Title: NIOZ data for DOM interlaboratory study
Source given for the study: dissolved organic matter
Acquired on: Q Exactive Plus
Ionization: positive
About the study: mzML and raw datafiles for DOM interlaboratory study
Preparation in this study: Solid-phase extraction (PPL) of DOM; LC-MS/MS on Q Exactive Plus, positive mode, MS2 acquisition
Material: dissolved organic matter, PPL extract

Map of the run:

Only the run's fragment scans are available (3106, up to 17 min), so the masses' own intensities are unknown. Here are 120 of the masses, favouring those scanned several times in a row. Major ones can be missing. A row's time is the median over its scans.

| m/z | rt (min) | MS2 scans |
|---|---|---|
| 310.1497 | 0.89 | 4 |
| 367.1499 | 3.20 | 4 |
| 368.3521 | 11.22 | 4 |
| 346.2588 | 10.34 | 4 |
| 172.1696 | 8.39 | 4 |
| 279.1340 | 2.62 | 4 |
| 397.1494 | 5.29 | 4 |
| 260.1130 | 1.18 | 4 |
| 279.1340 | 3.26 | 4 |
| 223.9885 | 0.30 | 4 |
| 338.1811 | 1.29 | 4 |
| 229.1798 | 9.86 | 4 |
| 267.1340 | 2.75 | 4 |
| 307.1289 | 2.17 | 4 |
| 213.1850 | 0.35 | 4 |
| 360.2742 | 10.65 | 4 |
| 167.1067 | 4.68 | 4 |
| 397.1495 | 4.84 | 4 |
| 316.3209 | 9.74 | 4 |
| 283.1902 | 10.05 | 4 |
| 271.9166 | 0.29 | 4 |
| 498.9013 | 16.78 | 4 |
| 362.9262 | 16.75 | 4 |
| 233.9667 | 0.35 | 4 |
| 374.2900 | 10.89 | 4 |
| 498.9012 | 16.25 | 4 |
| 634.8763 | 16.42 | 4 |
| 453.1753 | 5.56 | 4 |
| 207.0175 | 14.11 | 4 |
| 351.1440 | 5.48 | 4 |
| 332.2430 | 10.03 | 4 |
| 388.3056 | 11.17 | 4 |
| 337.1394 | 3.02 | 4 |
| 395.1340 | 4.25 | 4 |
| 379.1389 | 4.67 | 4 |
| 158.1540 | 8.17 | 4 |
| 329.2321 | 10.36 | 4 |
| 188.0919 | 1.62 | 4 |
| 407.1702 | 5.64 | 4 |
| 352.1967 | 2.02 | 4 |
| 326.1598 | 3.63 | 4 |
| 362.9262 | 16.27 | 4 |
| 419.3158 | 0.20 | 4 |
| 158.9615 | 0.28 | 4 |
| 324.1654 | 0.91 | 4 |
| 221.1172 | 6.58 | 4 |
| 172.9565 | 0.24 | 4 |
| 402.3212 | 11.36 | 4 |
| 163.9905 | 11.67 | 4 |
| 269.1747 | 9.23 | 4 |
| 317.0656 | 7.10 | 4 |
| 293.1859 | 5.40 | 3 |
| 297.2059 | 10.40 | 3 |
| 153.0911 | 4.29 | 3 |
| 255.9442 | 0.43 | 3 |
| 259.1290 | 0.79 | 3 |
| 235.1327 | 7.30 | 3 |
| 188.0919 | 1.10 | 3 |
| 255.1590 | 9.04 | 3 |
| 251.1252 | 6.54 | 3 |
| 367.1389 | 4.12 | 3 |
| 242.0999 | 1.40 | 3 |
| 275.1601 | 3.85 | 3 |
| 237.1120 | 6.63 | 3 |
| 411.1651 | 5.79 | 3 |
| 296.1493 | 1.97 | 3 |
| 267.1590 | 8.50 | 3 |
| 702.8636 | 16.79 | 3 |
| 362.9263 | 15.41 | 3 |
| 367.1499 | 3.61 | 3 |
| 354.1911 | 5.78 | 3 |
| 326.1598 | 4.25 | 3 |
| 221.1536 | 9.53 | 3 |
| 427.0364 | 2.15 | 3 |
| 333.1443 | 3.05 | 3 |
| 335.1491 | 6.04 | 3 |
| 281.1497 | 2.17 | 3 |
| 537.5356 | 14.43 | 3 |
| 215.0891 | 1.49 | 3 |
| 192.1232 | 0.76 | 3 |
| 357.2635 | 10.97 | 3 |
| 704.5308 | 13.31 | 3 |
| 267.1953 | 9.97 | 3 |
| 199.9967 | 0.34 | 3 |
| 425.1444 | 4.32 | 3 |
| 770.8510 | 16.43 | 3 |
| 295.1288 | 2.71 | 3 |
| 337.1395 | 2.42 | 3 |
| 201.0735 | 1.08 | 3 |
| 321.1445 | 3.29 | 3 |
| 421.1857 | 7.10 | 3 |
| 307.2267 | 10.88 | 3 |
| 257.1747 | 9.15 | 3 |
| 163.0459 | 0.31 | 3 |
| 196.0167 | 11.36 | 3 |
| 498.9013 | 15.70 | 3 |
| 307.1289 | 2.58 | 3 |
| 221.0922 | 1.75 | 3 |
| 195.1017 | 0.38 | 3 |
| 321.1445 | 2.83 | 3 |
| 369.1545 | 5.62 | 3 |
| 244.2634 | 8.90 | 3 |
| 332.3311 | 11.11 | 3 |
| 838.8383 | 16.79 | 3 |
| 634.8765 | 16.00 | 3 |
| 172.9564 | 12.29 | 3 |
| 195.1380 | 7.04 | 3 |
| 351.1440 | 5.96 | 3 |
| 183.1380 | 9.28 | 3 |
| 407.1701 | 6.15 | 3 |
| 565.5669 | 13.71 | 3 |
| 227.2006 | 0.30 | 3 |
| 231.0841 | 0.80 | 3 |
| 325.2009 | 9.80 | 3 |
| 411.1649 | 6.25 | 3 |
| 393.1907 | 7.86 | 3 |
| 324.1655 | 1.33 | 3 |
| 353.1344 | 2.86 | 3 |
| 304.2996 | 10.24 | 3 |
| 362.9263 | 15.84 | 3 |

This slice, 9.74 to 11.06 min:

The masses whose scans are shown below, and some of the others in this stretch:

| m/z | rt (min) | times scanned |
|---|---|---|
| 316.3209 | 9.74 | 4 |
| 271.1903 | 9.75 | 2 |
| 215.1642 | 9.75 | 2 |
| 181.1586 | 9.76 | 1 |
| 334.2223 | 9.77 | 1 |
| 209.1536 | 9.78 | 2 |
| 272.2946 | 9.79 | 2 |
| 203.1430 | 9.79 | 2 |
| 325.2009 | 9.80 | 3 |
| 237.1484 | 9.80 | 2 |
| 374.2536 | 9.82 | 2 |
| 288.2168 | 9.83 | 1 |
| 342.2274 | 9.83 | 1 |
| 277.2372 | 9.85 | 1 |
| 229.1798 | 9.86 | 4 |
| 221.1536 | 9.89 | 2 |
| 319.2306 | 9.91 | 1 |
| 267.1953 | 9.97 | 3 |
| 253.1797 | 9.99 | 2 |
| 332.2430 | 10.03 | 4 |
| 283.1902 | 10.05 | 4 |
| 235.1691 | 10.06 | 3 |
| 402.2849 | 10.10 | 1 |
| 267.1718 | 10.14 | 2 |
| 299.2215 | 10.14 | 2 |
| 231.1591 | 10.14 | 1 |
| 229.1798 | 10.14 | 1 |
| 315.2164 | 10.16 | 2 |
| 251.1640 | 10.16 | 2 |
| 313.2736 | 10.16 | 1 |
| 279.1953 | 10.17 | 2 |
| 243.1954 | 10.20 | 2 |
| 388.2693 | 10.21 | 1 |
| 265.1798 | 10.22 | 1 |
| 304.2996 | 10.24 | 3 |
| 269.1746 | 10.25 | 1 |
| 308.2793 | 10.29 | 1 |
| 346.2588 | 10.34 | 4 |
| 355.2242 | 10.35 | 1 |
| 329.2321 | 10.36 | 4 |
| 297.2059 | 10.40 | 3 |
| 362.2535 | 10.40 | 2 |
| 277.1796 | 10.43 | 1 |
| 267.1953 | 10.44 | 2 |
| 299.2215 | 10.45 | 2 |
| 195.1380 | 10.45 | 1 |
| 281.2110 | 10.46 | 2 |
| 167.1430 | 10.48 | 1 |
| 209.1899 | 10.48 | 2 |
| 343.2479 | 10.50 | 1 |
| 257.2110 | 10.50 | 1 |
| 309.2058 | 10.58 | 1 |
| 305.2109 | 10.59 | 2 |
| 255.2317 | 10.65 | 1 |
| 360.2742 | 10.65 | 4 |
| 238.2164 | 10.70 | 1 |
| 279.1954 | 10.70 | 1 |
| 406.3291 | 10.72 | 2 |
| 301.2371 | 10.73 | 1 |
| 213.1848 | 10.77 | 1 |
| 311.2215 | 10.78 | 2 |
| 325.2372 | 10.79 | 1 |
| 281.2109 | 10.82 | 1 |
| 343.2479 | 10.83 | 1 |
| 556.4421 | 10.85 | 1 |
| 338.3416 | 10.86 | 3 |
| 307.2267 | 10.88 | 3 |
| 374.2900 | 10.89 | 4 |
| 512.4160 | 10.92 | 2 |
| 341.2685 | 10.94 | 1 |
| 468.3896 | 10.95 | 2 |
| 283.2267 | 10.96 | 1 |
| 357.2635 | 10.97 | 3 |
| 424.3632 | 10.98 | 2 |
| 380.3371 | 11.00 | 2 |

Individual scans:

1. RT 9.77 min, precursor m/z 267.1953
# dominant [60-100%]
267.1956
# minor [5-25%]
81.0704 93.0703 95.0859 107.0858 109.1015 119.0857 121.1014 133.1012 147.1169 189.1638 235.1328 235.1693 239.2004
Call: Ion formula C16H27O3+; adduct and structure open.
Peak assignments: m/z 267.1956 precursor; m/z 239.2004 C15H27O2+ (CO lost); m/z 235.1693 C15H23O2+ (CH4O lost); m/z 189.1638 C14H21+ (C2H6O3 lost); m/z 147.1169 C11H15+; m/z 133.1012 C10H13+; m/z 121.1014 C9H13+; m/z 119.0857 C9H11+; m/z 109.1015 C8H13+; m/z 107.0858 C8H11+; m/z 95.0859 C7H11+; m/z 93.0703 C7H9+; m/z 81.0704 C6H9+

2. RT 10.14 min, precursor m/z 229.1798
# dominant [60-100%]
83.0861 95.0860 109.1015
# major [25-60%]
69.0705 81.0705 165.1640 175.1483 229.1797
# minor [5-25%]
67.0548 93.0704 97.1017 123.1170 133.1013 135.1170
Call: Ion formula C13H25O3+; adduct and structure open. Likely class: Fatty Acyls.
Peak assignments: m/z 229.1797 precursor; m/z 175.1483 C13H19+ (3 H2O lost); m/z 165.1640 C12H21+ (CH2O2 + H2O lost); m/z 135.1170 C10H15+; m/z 133.1013 C10H13+; m/z 123.1170 C9H15+; m/z 109.1015 C8H13+; m/z 97.1017 C7H13+; m/z 95.0860 C7H11+; m/z 93.0704 C7H9+; m/z 83.0861 C6H11+; m/z 81.0705 C6H9+; m/z 69.0705 C5H9+; m/z 67.0548 C5H7+

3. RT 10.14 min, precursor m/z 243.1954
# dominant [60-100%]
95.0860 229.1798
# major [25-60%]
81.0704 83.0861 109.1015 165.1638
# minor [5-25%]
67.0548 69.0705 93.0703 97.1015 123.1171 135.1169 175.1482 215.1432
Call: C14H27O3+; most likely C14H26O3 as [M+H]+. No structure assigned.
Peak assignments: m/z 229.1798 C13H25O3+ (CH2 lost); m/z 175.1482 C13H19+; m/z 165.1638 C12H21+ (C2H6O3 lost); m/z 123.1171 C9H15+; m/z 109.1015 C8H13+; m/z 97.1015 C7H13+; m/z 95.0860 C7H11+; m/z 93.0703 C7H9+; m/z 83.0861 C6H11+; m/z 81.0704 C6H9+; m/z 69.0705 C5H9+; m/z 67.0548 C5H7+
Ranked candidates for C14H26O3 [M+H]+: methyl 11-oxotridecanoate, CCC(=O)CCCCCCCCCC(=O)OC: 0.14; something else: 0.86

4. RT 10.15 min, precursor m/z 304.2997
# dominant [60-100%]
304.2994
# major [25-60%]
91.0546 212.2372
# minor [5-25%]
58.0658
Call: Benzododecinium, CCCCCCCCCCCC[N+](C)(C)Cc1ccccc1 or a close isomer (C21H38N, [M]+). Likely class: Benzene and substituted derivatives.
Peak assignments: m/z 304.2994 precursor; m/z 212.2372 C14H30N+ (C7H8 lost); m/z 91.0546 C7H7+; m/z 58.0658 C3H8N+

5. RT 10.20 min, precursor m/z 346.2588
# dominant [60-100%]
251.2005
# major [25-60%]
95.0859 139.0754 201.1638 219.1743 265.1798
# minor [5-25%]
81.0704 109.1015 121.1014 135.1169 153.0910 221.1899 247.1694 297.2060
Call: C18H36NO5+; most likely C18H32O5 as [M+NH4]+. No structure assigned.
Peak assignments: m/z 297.2060 C17H29O4+; m/z 265.1798 C16H25O3+; m/z 251.2005 C16H27O2+; m/z 247.1694 C16H23O2+; m/z 221.1899 C15H25O+; m/z 219.1743 C15H23O+; m/z 201.1638 C15H21+; m/z 153.0910 C9H13O2+; m/z 139.0754 C8H11O2+; m/z 135.1169 C10H15+; m/z 121.1014 C9H13+; m/z 109.1015 C8H13+; m/z 95.0859 C7H11+; m/z 81.0704 C6H9+

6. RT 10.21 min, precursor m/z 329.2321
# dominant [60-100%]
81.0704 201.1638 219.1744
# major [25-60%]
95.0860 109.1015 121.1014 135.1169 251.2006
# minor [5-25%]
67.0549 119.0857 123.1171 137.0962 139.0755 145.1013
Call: Appears at about the same time as scan 5, and the two masses fit one molecule, C18H32O5, as [M+NH4]+ there and [M+H]+ here. The ion is then C18H33O5+.
Peak assignments: m/z 251.2006 C16H27O2+ (C2H6O3 lost); m/z 219.1744 C15H23O+; m/z 201.1638 C15H21+; m/z 145.1013 C11H13+; m/z 139.0755 C8H11O2+; m/z 137.0962 C9H13O+; m/z 135.1169 C10H15+; m/z 123.1171 C9H15+; m/z 121.1014 C9H13+; m/z 119.0857 C9H11+; m/z 109.1015 C8H13+; m/z 95.0860 C7H11+; m/z 81.0704 C6H9+; m/z 67.0549 C5H7+

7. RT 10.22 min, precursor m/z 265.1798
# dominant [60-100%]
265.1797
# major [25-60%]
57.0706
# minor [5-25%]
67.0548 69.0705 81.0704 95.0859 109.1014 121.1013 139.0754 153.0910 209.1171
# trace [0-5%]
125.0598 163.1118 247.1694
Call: Ion formula C16H25O3+; adduct and structure open.
Peak assignments: m/z 265.1797 precursor; m/z 247.1694 C16H23O2+ (H2O lost); m/z 209.1171 C12H17O3+ (C4H8 lost); m/z 163.1118 C11H15O+; m/z 153.0910 C9H13O2+; m/z 139.0754 C8H11O2+; m/z 125.0598 C7H9O2+; m/z 121.1013 C9H13+; m/z 109.1014 C8H13+; m/z 95.0859 C7H11+; m/z 81.0704 C6H9+; m/z 69.0705 C5H9+; m/z 67.0548 C5H7+; m/z 57.0706 C4H9+

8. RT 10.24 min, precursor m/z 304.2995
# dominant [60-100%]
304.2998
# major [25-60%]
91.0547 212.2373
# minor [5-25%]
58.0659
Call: Benzododecinium, CCCCCCCCCCCC[N+](C)(C)Cc1ccccc1 or a close isomer (C21H38N, [M]+). Likely class: Benzene and substituted derivatives.
Peak assignments: m/z 304.2998 precursor; m/z 212.2373 C14H30N+ (C7H8 lost); m/z 91.0547 C7H7+; m/z 58.0659 C3H8N+

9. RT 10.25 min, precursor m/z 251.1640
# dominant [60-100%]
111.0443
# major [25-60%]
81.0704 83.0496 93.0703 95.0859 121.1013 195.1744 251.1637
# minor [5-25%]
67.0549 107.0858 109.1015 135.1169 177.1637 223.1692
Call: Ion formula C15H23O3+; adduct and structure open.
Peak assignments: m/z 251.1637 precursor; m/z 223.1692 C14H23O2+ (CO lost); m/z 195.1744 C13H23O+ (C2O2 lost); m/z 177.1637 C13H21+ (C2H2O3 lost); m/z 135.1169 C10H15+; m/z 121.1013 C9H13+; m/z 111.0443 C6H7O2+; m/z 109.1015 C8H13+; m/z 107.0858 C8H11+; m/z 95.0859 C7H11+; m/z 93.0703 C7H9+; m/z 83.0496 C5H7O+; m/z 81.0704 C6H9+; m/z 67.0549 C5H7+

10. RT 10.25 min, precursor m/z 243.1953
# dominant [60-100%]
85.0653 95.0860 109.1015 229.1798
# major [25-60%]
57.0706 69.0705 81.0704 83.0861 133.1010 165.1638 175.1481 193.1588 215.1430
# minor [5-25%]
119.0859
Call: C14H27O3+; most likely C14H26O3 as [M+H]+. No structure assigned.
Peak assignments: m/z 229.1798 C13H25O3+ (CH2 lost); m/z 193.1588 C13H21O+; m/z 175.1481 C13H19+; m/z 165.1638 C12H21+ (C2H6O3 lost); m/z 133.1010 C10H13+; m/z 119.0859 C9H11+; m/z 109.1015 C8H13+; m/z 95.0860 C7H11+; m/z 85.0653 C5H9O+; m/z 83.0861 C6H11+; m/z 81.0704 C6H9+; m/z 69.0705 C5H9+; m/z 57.0706 C4H9+
Ranked candidates for C14H26O3 [M+H]+: methyl 11-oxotridecanoate, CCC(=O)CCCCCCCCCC(=O)OC: 0.13; something else: 0.87

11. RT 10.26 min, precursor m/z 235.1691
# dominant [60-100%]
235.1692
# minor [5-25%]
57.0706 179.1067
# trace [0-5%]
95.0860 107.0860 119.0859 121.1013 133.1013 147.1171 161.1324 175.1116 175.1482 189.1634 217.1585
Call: Ion formula C15H23O2+; adduct and structure open.
Peak assignments: m/z 235.1692 precursor; m/z 217.1585 C15H21O+ (H2O lost); m/z 189.1634 C14H21+ (CH2O2 lost); m/z 179.1067 C11H15O2+ (C4H8 lost); m/z 175.1482 C13H19+ (C2H4O2 lost); m/z 175.1116 C12H15O+ (C3H8O lost); m/z 161.1324 C12H17+ (C3H6O2 lost); m/z 147.1171 C11H15+ (C4H8O2 lost); m/z 133.1013 C10H13+; m/z 121.1013 C9H13+; m/z 119.0859 C9H11+; m/z 107.0860 C8H11+; m/z 95.0860 C7H11+; m/z 57.0706 C4H9+

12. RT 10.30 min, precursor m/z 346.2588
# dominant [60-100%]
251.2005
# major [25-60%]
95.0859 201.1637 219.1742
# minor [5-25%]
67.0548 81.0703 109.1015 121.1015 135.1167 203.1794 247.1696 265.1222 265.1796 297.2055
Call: C18H36NO5+; most likely C18H32O5 as [M+NH4]+. No structure assigned.
Peak assignments: m/z 251.2005 C16H27O2+; m/z 247.1696 C16H23O2+; m/z 219.1742 C15H23O+; m/z 203.1794 C15H23+; m/z 201.1637 C15H21+; m/z 135.1167 C10H15+; m/z 121.1015 C9H13+; m/z 109.1015 C8H13+; m/z 95.0859 C7H11+; m/z 81.0703 C6H9+; m/z 67.0548 C5H7+

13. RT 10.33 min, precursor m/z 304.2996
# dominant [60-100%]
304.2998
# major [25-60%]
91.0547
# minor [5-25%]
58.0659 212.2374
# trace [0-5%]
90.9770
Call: Benzododecinium, CCCCCCCCCCCC[N+](C)(C)Cc1ccccc1 or a close isomer (C21H38N, [M]+). Likely class: Benzene and substituted derivatives.
Peak assignments: m/z 304.2998 precursor; m/z 212.2374 C14H30N+ (C7H8 lost); m/z 91.0547 C7H7+; m/z 58.0659 C3H8N+

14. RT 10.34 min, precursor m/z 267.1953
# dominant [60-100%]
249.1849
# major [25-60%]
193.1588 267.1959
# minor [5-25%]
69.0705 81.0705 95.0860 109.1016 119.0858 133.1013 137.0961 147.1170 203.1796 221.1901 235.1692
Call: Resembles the [M+H-2H2O]+ spectrum of FA 18:2;O3 (m/z 293.2111); the precursor differs by -C2H2. Ion formula C16H27O3+. The link is tentative.
Peak assignments: m/z 267.1959 precursor; m/z 249.1849 C16H25O2+ (H2O lost); m/z 221.1901 C15H25O+ (CH2O2 lost); m/z 203.1796 C15H23+ (CH2O2 + H2O lost); m/z 147.1170 C11H15+; m/z 137.0961 C9H13O+; m/z 133.1013 C10H13+; m/z 119.0858 C9H11+; m/z 109.1016 C8H13+; m/z 95.0860 C7H11+; m/z 81.0705 C6H9+; m/z 69.0705 C5H9+

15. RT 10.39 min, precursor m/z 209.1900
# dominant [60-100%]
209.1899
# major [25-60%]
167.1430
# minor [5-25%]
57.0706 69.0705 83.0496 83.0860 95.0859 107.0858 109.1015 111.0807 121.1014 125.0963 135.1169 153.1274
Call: Ion formula C14H25O+; adduct and structure open.
Peak assignments: m/z 209.1899 precursor; m/z 167.1430 C11H19O+ (C3H6 lost); m/z 153.1274 C10H17O+ (C4H8 lost); m/z 135.1169 C10H15+ (C4H10O lost); m/z 125.0963 C8H13O+ (C6H12 lost); m/z 121.1014 C9H13+ (C5H12O lost); m/z 111.0807 C7H11O+ (C7H14 lost); m/z 109.1015 C8H13+; m/z 107.0858 C8H11+; m/z 95.0859 C7H11+; m/z 83.0860 C6H11+; m/z 83.0496 C5H7O+; m/z 69.0705 C5H9+; m/z 57.0706 C4H9+

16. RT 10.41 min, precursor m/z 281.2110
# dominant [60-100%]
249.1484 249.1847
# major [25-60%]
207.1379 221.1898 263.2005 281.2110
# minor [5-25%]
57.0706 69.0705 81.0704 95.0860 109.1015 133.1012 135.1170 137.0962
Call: Ion formula C17H29O3+; adduct and structure open.
Peak assignments: m/z 281.2110 precursor; m/z 263.2005 C17H27O2+ (H2O lost); m/z 249.1847 C16H25O2+ (CH4O lost); m/z 221.1898 C15H25O+ (C2H4O2 lost); m/z 207.1379 C13H19O2+ (C4H10O lost); m/z 137.0962 C9H13O+; m/z 135.1170 C10H15+; m/z 133.1012 C10H13+; m/z 109.1015 C8H13+; m/z 95.0860 C7H11+; m/z 81.0704 C6H9+; m/z 69.0705 C5H9+; m/z 57.0706 C4H9+

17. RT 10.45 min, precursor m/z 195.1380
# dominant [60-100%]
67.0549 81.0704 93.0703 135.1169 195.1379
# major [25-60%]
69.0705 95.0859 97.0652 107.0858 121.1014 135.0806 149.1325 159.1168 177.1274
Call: Ion formula C12H19O2+; adduct and structure open.
Peak assignments: m/z 195.1379 precursor; m/z 177.1274 C12H17O+ (H2O lost); m/z 159.1168 C12H15+ (2 H2O lost); m/z 149.1325 C11H17+ (CH2O2 lost); m/z 135.1169 C10H15+ (C2H4O2 lost); m/z 135.0806 C9H11O+ (C3H8O lost); m/z 121.1014 C9H13+ (C3H6O2 lost); m/z 107.0858 C8H11+ (C4H8O2 lost); m/z 97.0652 C6H9O+ (C6H10O lost); m/z 95.0859 C7H11+; m/z 93.0703 C7H9+; m/z 81.0704 C6H9+; m/z 69.0705 C5H9+; m/z 67.0549 C5H7+

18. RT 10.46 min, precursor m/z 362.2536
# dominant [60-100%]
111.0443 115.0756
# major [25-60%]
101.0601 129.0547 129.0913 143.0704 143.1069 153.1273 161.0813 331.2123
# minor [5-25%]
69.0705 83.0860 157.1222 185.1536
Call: C18H36NO6+; most likely C18H32O6 as [M+NH4]+. No structure assigned. Likely class: Fatty Acyls.
Peak assignments: m/z 331.2123 C17H31O6+ (CH5N lost); m/z 185.1536 C11H21O2+; m/z 161.0813 C7H13O4+; m/z 157.1222 C9H17O2+; m/z 153.1273 C10H17O+; m/z 143.1069 C8H15O2+; m/z 143.0704 C7H11O3+; m/z 129.0913 C7H13O2+; m/z 129.0547 C6H9O3+; m/z 115.0756 C6H11O2+; m/z 111.0443 C6H7O2+; m/z 101.0601 C5H9O2+; m/z 83.0860 C6H11+; m/z 69.0705 C5H9+

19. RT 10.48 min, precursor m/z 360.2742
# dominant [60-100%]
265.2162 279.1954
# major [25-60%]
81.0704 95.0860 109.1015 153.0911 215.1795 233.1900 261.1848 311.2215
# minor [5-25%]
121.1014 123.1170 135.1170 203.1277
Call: C19H38NO5+; most likely C19H34O5 as [M+NH4]+. No structure assigned.
Peak assignments: m/z 279.1954 C17H27O3+; m/z 265.2162 C17H29O2+; m/z 261.1848 C17H25O2+; m/z 233.1900 C16H25O+; m/z 215.1795 C16H23+; m/z 203.1277 C10H19O4+; m/z 153.0911 C9H13O2+; m/z 135.1170 C10H15+; m/z 123.1170 C9H15+; m/z 121.1014 C9H13+; m/z 109.1015 C8H13+; m/z 95.0860 C7H11+; m/z 81.0704 C6H9+

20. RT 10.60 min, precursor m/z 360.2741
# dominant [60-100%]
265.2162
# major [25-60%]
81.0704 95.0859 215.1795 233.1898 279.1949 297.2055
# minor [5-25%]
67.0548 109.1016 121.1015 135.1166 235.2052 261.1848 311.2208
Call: C19H38NO5+; most likely C19H34O5 as [M+NH4]+. No structure assigned.
Peak assignments: m/z 265.2162 C17H29O2+; m/z 261.1848 C17H25O2+; m/z 233.1898 C16H25O+; m/z 215.1795 C16H23+; m/z 135.1166 C10H15+; m/z 121.1015 C9H13+; m/z 109.1016 C8H13+; m/z 95.0859 C7H11+; m/z 81.0704 C6H9+; m/z 67.0548 C5H7+

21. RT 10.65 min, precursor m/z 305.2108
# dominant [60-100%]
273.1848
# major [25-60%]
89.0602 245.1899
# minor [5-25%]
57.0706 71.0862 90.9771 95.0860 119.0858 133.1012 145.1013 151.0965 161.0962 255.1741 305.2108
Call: Ion formula C19H29O3+; adduct and structure open.
Peak assignments: m/z 305.2108 precursor; m/z 273.1848 C18H25O2+ (CH4O lost); m/z 255.1741 C18H23O+; m/z 245.1899 C17H25O+ (C2H4O2 lost); m/z 161.0962 C11H13O+; m/z 145.1013 C11H13+; m/z 133.1012 C10H13+; m/z 119.0858 C9H11+; m/z 95.0860 C7H11+; m/z 71.0862 C5H11+; m/z 57.0706 C4H9+
Ranked candidates for C19H28O3 [M+H]+: CCC=CC=C1C(=O)C=CC1CCCCCCCC(=O)OC: 0.12; something else: 0.88

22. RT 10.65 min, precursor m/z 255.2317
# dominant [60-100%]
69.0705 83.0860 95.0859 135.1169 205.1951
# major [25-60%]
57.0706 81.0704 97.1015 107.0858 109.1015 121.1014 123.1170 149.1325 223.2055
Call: C16H31O2+; most likely C16H30O2 as [M+H]+. No structure assigned. Likely class: Fatty Acyls.
Peak assignments: m/z 223.2055 C15H27O+ (CH4O lost); m/z 205.1951 C15H25+; m/z 135.1169 C10H15+; m/z 123.1170 C9H15+; m/z 121.1014 C9H13+; m/z 109.1015 C8H13+; m/z 107.0858 C8H11+; m/z 97.1015 C7H13+; m/z 95.0859 C7H11+; m/z 83.0860 C6H11+; m/z 81.0704 C6H9+; m/z 69.0705 C5H9+; m/z 57.0706 C4H9+
Ranked candidates for C16H32O3 [M+H-H2O]+: methyl 10-hydroxypentadecanoate, CCCCCC(O)CCCCCCCCC(=O)OC: 0.06; methyl 8-hydroxypentadecanoate, CCCCCCCC(O)CCCCCCC(=O)OC: 0.05; methyl 7-hydroxypentadecanoate, CCCCCCCCC(O)CCCCCC(=O)OC: 0.05; methyl 9-hydroxypentadecanoate, CCCCCCC(O)CCCCCCCC(=O)OC: 0.05; something else: 0.79

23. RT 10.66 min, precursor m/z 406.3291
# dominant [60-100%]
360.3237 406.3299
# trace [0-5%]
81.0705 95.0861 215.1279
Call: Ion formula C23H45NNaO3+; adduct and structure open. Another ion of the same compound would help confirm this.
Peak assignments: m/z 406.3299 precursor; m/z 360.3237 C22H43NNaO+ (CH2O2 lost)

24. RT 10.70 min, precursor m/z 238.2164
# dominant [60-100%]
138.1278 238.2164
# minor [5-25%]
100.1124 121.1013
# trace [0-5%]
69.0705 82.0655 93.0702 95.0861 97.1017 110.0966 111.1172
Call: Ion formula C15H28NO+; adduct and structure open.
Peak assignments: m/z 238.2164 precursor; m/z 138.1278 C9H16N+; m/z 121.1013 C9H13+; m/z 100.1124 C6H14N+; m/z 93.0702 C7H9+

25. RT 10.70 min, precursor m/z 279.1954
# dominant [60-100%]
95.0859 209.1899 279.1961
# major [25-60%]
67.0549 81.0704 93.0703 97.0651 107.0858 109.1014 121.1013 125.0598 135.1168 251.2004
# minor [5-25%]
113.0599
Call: Ion formula C17H27O3+; adduct and structure open.
Peak assignments: m/z 279.1961 precursor; m/z 251.2004 C16H27O2+ (CO lost); m/z 209.1899 C14H25O+ (C3H2O2 lost); m/z 135.1168 C10H15+; m/z 125.0598 C7H9O2+; m/z 121.1013 C9H13+; m/z 113.0599 C6H9O2+; m/z 109.1014 C8H13+; m/z 107.0858 C8H11+; m/z 97.0651 C6H9O+; m/z 95.0859 C7H11+; m/z 93.0703 C7H9+; m/z 81.0704 C6H9+; m/z 67.0549 C5H7+

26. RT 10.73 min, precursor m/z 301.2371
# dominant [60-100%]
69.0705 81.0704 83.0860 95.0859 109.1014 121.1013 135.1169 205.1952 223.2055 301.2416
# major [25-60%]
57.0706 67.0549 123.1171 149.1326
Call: Level 3: related to MG 16:1, with -C2H4 (-28.0313 Da). Formula C17H32O4, [M+H]+. Most simply C2H4 fewer (chain two carbons shorter), position undetermined. The scaffold is a hypothesis.
Peak assignments: m/z 301.2416 precursor; m/z 149.1326 C11H17+; m/z 135.1169 C10H15+; m/z 123.1171 C9H15+; m/z 121.1013 C9H13+; m/z 109.1014 C8H13+; m/z 95.0859 C7H11+; m/z 83.0860 C6H11+; m/z 81.0704 C6H9+; m/z 69.0705 C5H9+; m/z 67.0549 C5H7+; m/z 57.0706 C4H9+

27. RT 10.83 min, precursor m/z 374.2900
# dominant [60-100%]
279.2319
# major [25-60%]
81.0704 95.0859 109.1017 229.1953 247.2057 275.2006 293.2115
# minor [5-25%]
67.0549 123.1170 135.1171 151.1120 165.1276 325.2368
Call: C20H40NO5+; most likely C20H36O5 as [M+NH4]+. No structure assigned.
Peak assignments: m/z 293.2115 C18H29O3+; m/z 279.2319 C18H31O2+; m/z 275.2006 C18H27O2+; m/z 247.2057 C17H27O+; m/z 229.1953 C17H25+; m/z 165.1276 C11H17O+; m/z 151.1120 C10H15O+; m/z 135.1171 C10H15+; m/z 123.1170 C9H15+; m/z 109.1017 C8H13+; m/z 95.0859 C7H11+; m/z 81.0704 C6H9+; m/z 67.0549 C5H7+

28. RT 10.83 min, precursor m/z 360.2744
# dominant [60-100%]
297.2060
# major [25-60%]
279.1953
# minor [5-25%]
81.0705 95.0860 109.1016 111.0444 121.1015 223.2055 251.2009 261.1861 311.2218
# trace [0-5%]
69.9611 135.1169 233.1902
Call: C19H38NO5+; most likely C19H34O5 as [M+NH4]+. No structure assigned.
Peak assignments: m/z 311.2218 C18H31O4+; m/z 297.2060 C17H29O4+; m/z 279.1953 C17H27O3+; m/z 261.1861 C17H25O2+; m/z 251.2009 C16H27O2+; m/z 223.2055 C15H27O+; m/z 121.1015 C9H13+; m/z 111.0444 C6H7O2+; m/z 109.1016 C8H13+; m/z 95.0860 C7H11+; m/z 81.0705 C6H9+

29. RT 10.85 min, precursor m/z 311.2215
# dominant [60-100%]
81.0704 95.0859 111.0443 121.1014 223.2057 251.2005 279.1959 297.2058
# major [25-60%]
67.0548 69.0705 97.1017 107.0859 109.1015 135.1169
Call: Ion formula C18H31O4+; adduct and structure open.
Peak assignments: m/z 279.1959 C17H27O3+ (CH4O lost); m/z 251.2005 C16H27O2+ (C2H4O2 lost); m/z 223.2057 C15H27O+ (C3H4O3 lost); m/z 135.1169 C10H15+; m/z 121.1014 C9H13+; m/z 111.0443 C6H7O2+; m/z 109.1015 C8H13+; m/z 107.0859 C8H11+; m/z 97.1017 C7H13+; m/z 95.0859 C7H11+; m/z 81.0704 C6H9+; m/z 69.0705 C5H9+; m/z 67.0548 C5H7+

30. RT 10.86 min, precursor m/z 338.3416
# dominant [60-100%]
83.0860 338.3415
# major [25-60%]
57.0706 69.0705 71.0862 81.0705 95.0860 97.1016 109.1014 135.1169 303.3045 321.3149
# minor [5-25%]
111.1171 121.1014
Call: Ion formula C22H44NO+; adduct and structure open. Likely class: Fatty Acyls.
Peak assignments: m/z 338.3415 precursor; m/z 135.1169 C10H15+; m/z 121.1014 C9H13+; m/z 111.1171 C8H15+; m/z 109.1014 C8H13+; m/z 97.1016 C7H13+; m/z 95.0860 C7H11+; m/z 83.0860 C6H11+; m/z 81.0705 C6H9+; m/z 71.0862 C5H11+; m/z 69.0705 C5H9+; m/z 57.0706 C4H9+

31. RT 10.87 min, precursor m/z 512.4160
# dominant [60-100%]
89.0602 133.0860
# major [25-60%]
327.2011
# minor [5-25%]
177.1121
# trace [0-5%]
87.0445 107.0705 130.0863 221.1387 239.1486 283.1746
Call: C26H58NO8+; most likely C26H54O8 as [M+NH4]+. No structure assigned. Likely class: Organooxygen compounds.
Peak assignments: m/z 177.1121 C8H17O4+; m/z 133.0860 C6H13O3+; m/z 89.0602 C4H9O2+

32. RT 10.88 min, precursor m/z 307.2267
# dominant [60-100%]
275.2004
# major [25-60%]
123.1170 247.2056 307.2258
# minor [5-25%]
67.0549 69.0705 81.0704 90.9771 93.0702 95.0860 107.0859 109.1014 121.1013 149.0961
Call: Ion formula C19H31O3+; adduct and structure open.
Peak assignments: m/z 307.2258 precursor; m/z 275.2004 C18H27O2+ (CH4O lost); m/z 247.2056 C17H27O+ (C2H4O2 lost); m/z 149.0961 C10H13O+; m/z 123.1170 C9H15+; m/z 121.1013 C9H13+; m/z 109.1014 C8H13+; m/z 107.0859 C8H11+; m/z 95.0860 C7H11+; m/z 93.0702 C7H9+; m/z 81.0704 C6H9+; m/z 69.0705 C5H9+; m/z 67.0549 C5H7+
Ranked candidates for C19H30O3 [M+H]+: CCC=CCC1C(=O)C=CC1CCCCCCCC(=O)OC: 0.10; something else: 0.90

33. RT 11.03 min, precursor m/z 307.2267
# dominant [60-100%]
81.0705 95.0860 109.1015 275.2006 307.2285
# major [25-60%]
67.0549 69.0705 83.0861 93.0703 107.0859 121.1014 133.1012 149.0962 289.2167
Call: Ion formula C19H31O3+; adduct and structure open.
Peak assignments: m/z 307.2285 precursor; m/z 289.2167 C19H29O2+ (H2O lost); m/z 275.2006 C18H27O2+ (CH4O lost); m/z 149.0962 C10H13O+; m/z 133.1012 C10H13+; m/z 121.1014 C9H13+; m/z 109.1015 C8H13+; m/z 107.0859 C8H11+; m/z 95.0860 C7H11+; m/z 93.0703 C7H9+; m/z 83.0861 C6H11+; m/z 81.0705 C6H9+; m/z 69.0705 C5H9+; m/z 67.0549 C5H7+

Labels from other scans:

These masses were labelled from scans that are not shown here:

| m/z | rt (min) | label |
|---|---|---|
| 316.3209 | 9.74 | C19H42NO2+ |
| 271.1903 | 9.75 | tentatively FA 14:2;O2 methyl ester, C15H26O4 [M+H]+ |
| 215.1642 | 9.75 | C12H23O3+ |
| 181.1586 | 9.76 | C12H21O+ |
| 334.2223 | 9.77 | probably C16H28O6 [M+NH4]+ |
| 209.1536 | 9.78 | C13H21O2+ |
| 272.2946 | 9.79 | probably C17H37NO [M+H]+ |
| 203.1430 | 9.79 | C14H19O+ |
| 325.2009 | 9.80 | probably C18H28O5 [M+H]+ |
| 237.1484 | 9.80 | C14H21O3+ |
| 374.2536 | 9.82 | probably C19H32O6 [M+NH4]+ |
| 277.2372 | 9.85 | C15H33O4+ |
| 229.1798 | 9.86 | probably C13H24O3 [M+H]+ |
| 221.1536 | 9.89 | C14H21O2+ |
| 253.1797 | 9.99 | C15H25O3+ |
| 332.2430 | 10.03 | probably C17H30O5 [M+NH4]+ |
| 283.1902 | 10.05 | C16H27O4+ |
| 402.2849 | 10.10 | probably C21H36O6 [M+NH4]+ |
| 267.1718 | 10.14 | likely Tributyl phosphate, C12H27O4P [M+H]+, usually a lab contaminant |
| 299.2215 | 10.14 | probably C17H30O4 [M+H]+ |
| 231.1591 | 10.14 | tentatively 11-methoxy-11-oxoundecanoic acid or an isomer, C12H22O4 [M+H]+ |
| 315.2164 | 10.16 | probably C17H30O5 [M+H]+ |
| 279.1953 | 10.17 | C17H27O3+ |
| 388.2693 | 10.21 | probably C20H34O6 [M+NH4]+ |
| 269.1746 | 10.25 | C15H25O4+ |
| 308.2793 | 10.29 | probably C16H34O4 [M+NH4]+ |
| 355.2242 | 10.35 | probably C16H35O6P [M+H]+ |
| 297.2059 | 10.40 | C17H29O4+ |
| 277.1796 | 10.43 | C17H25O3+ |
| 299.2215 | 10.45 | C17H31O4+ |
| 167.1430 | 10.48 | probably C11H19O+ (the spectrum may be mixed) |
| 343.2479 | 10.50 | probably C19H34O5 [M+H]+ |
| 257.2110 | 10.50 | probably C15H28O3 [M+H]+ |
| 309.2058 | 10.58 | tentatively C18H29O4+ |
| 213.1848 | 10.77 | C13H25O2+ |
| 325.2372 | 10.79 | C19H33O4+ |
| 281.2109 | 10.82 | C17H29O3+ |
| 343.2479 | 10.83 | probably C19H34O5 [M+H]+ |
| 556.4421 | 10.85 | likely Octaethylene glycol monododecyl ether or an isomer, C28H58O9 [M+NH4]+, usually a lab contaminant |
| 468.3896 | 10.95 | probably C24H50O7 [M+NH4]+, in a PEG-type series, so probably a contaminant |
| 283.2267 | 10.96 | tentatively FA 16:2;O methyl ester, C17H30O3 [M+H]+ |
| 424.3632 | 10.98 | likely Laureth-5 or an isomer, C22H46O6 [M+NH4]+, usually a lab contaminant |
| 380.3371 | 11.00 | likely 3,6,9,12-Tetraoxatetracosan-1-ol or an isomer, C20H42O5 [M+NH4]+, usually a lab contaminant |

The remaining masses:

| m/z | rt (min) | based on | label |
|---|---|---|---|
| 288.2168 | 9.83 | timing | probably [M+NH4]+ of the molecule that gives 271.1903 (tentatively FA 14:2;O2 methyl ester) |
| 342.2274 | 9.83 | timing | probably [M+NH4]+ of the molecule that gives 325.2009 (C18H28O5) |
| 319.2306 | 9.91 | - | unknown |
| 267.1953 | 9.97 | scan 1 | C16H27O3+ |
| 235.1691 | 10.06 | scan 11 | C15H23O2+ |
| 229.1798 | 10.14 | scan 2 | C13H25O3+ |
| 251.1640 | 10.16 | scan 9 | C15H23O3+ |
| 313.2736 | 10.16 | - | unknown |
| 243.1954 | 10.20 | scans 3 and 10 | probably C14H26O3 [M+H]+ |
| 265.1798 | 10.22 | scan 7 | C16H25O3+ |
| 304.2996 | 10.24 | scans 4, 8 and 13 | Benzododecinium or an isomer, C21H38N [M]+, usually a lab contaminant |
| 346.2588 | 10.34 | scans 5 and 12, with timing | probably [M+NH4]+ of the molecule that gives 329.2321 (C18H32O5) |
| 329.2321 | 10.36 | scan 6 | probably C18H32O5 [M+H]+ |
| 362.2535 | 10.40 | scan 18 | probably C18H32O6 [M+NH4]+ |
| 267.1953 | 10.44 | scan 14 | C16H27O3+ |
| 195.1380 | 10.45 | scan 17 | C12H19O2+ |
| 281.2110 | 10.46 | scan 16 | C17H29O3+ |
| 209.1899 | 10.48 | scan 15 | C14H25O+ |
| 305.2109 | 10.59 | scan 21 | C19H29O3+ |
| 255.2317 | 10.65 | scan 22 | probably C16H30O2 [M+H]+ |
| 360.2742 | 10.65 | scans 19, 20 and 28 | probably C19H34O5 [M+NH4]+ |
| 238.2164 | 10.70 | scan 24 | C15H28NO+ |
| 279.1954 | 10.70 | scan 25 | C17H27O3+ |
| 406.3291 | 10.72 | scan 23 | probably C23H45NNaO3+ |
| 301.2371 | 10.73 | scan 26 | probably C17H32O4 [M+H]+ |
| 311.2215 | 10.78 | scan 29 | C18H31O4+ |
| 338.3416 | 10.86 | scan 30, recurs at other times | C22H44NO+ (perhaps background, or a peak's tail) |
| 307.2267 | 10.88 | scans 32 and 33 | C19H31O3+ |
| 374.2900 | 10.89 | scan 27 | probably C20H36O5 [M+NH4]+ |
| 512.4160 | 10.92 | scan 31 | probably C26H54O8 [M+NH4]+, in a PEG-type series, so probably a contaminant |
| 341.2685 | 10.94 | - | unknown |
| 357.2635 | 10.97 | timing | probably [M+H]+ of the molecule that gives 374.2900 (C20H36O5) |

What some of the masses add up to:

- At 9.75 min, 2 masses probably come from one molecule, tentatively FA 14:2;O2 methyl ester (C15H26O4): 271.1903 [M+H]+ and 288.2168 [M+NH4]+.
- At 9.80 min, 2 masses probably come from one molecule, C18H28O5: 325.2009 [M+H]+ and 342.2274 [M+NH4]+.
- At 10.36 min, 2 masses probably come from one molecule, C18H32O5: 329.2321 [M+H]+ and 346.2588 [M+NH4]+.
- At 10.89 min, 2 masses probably come from one molecule, C20H36O5: 374.2900 [M+NH4]+ and 357.2635 [M+H]+.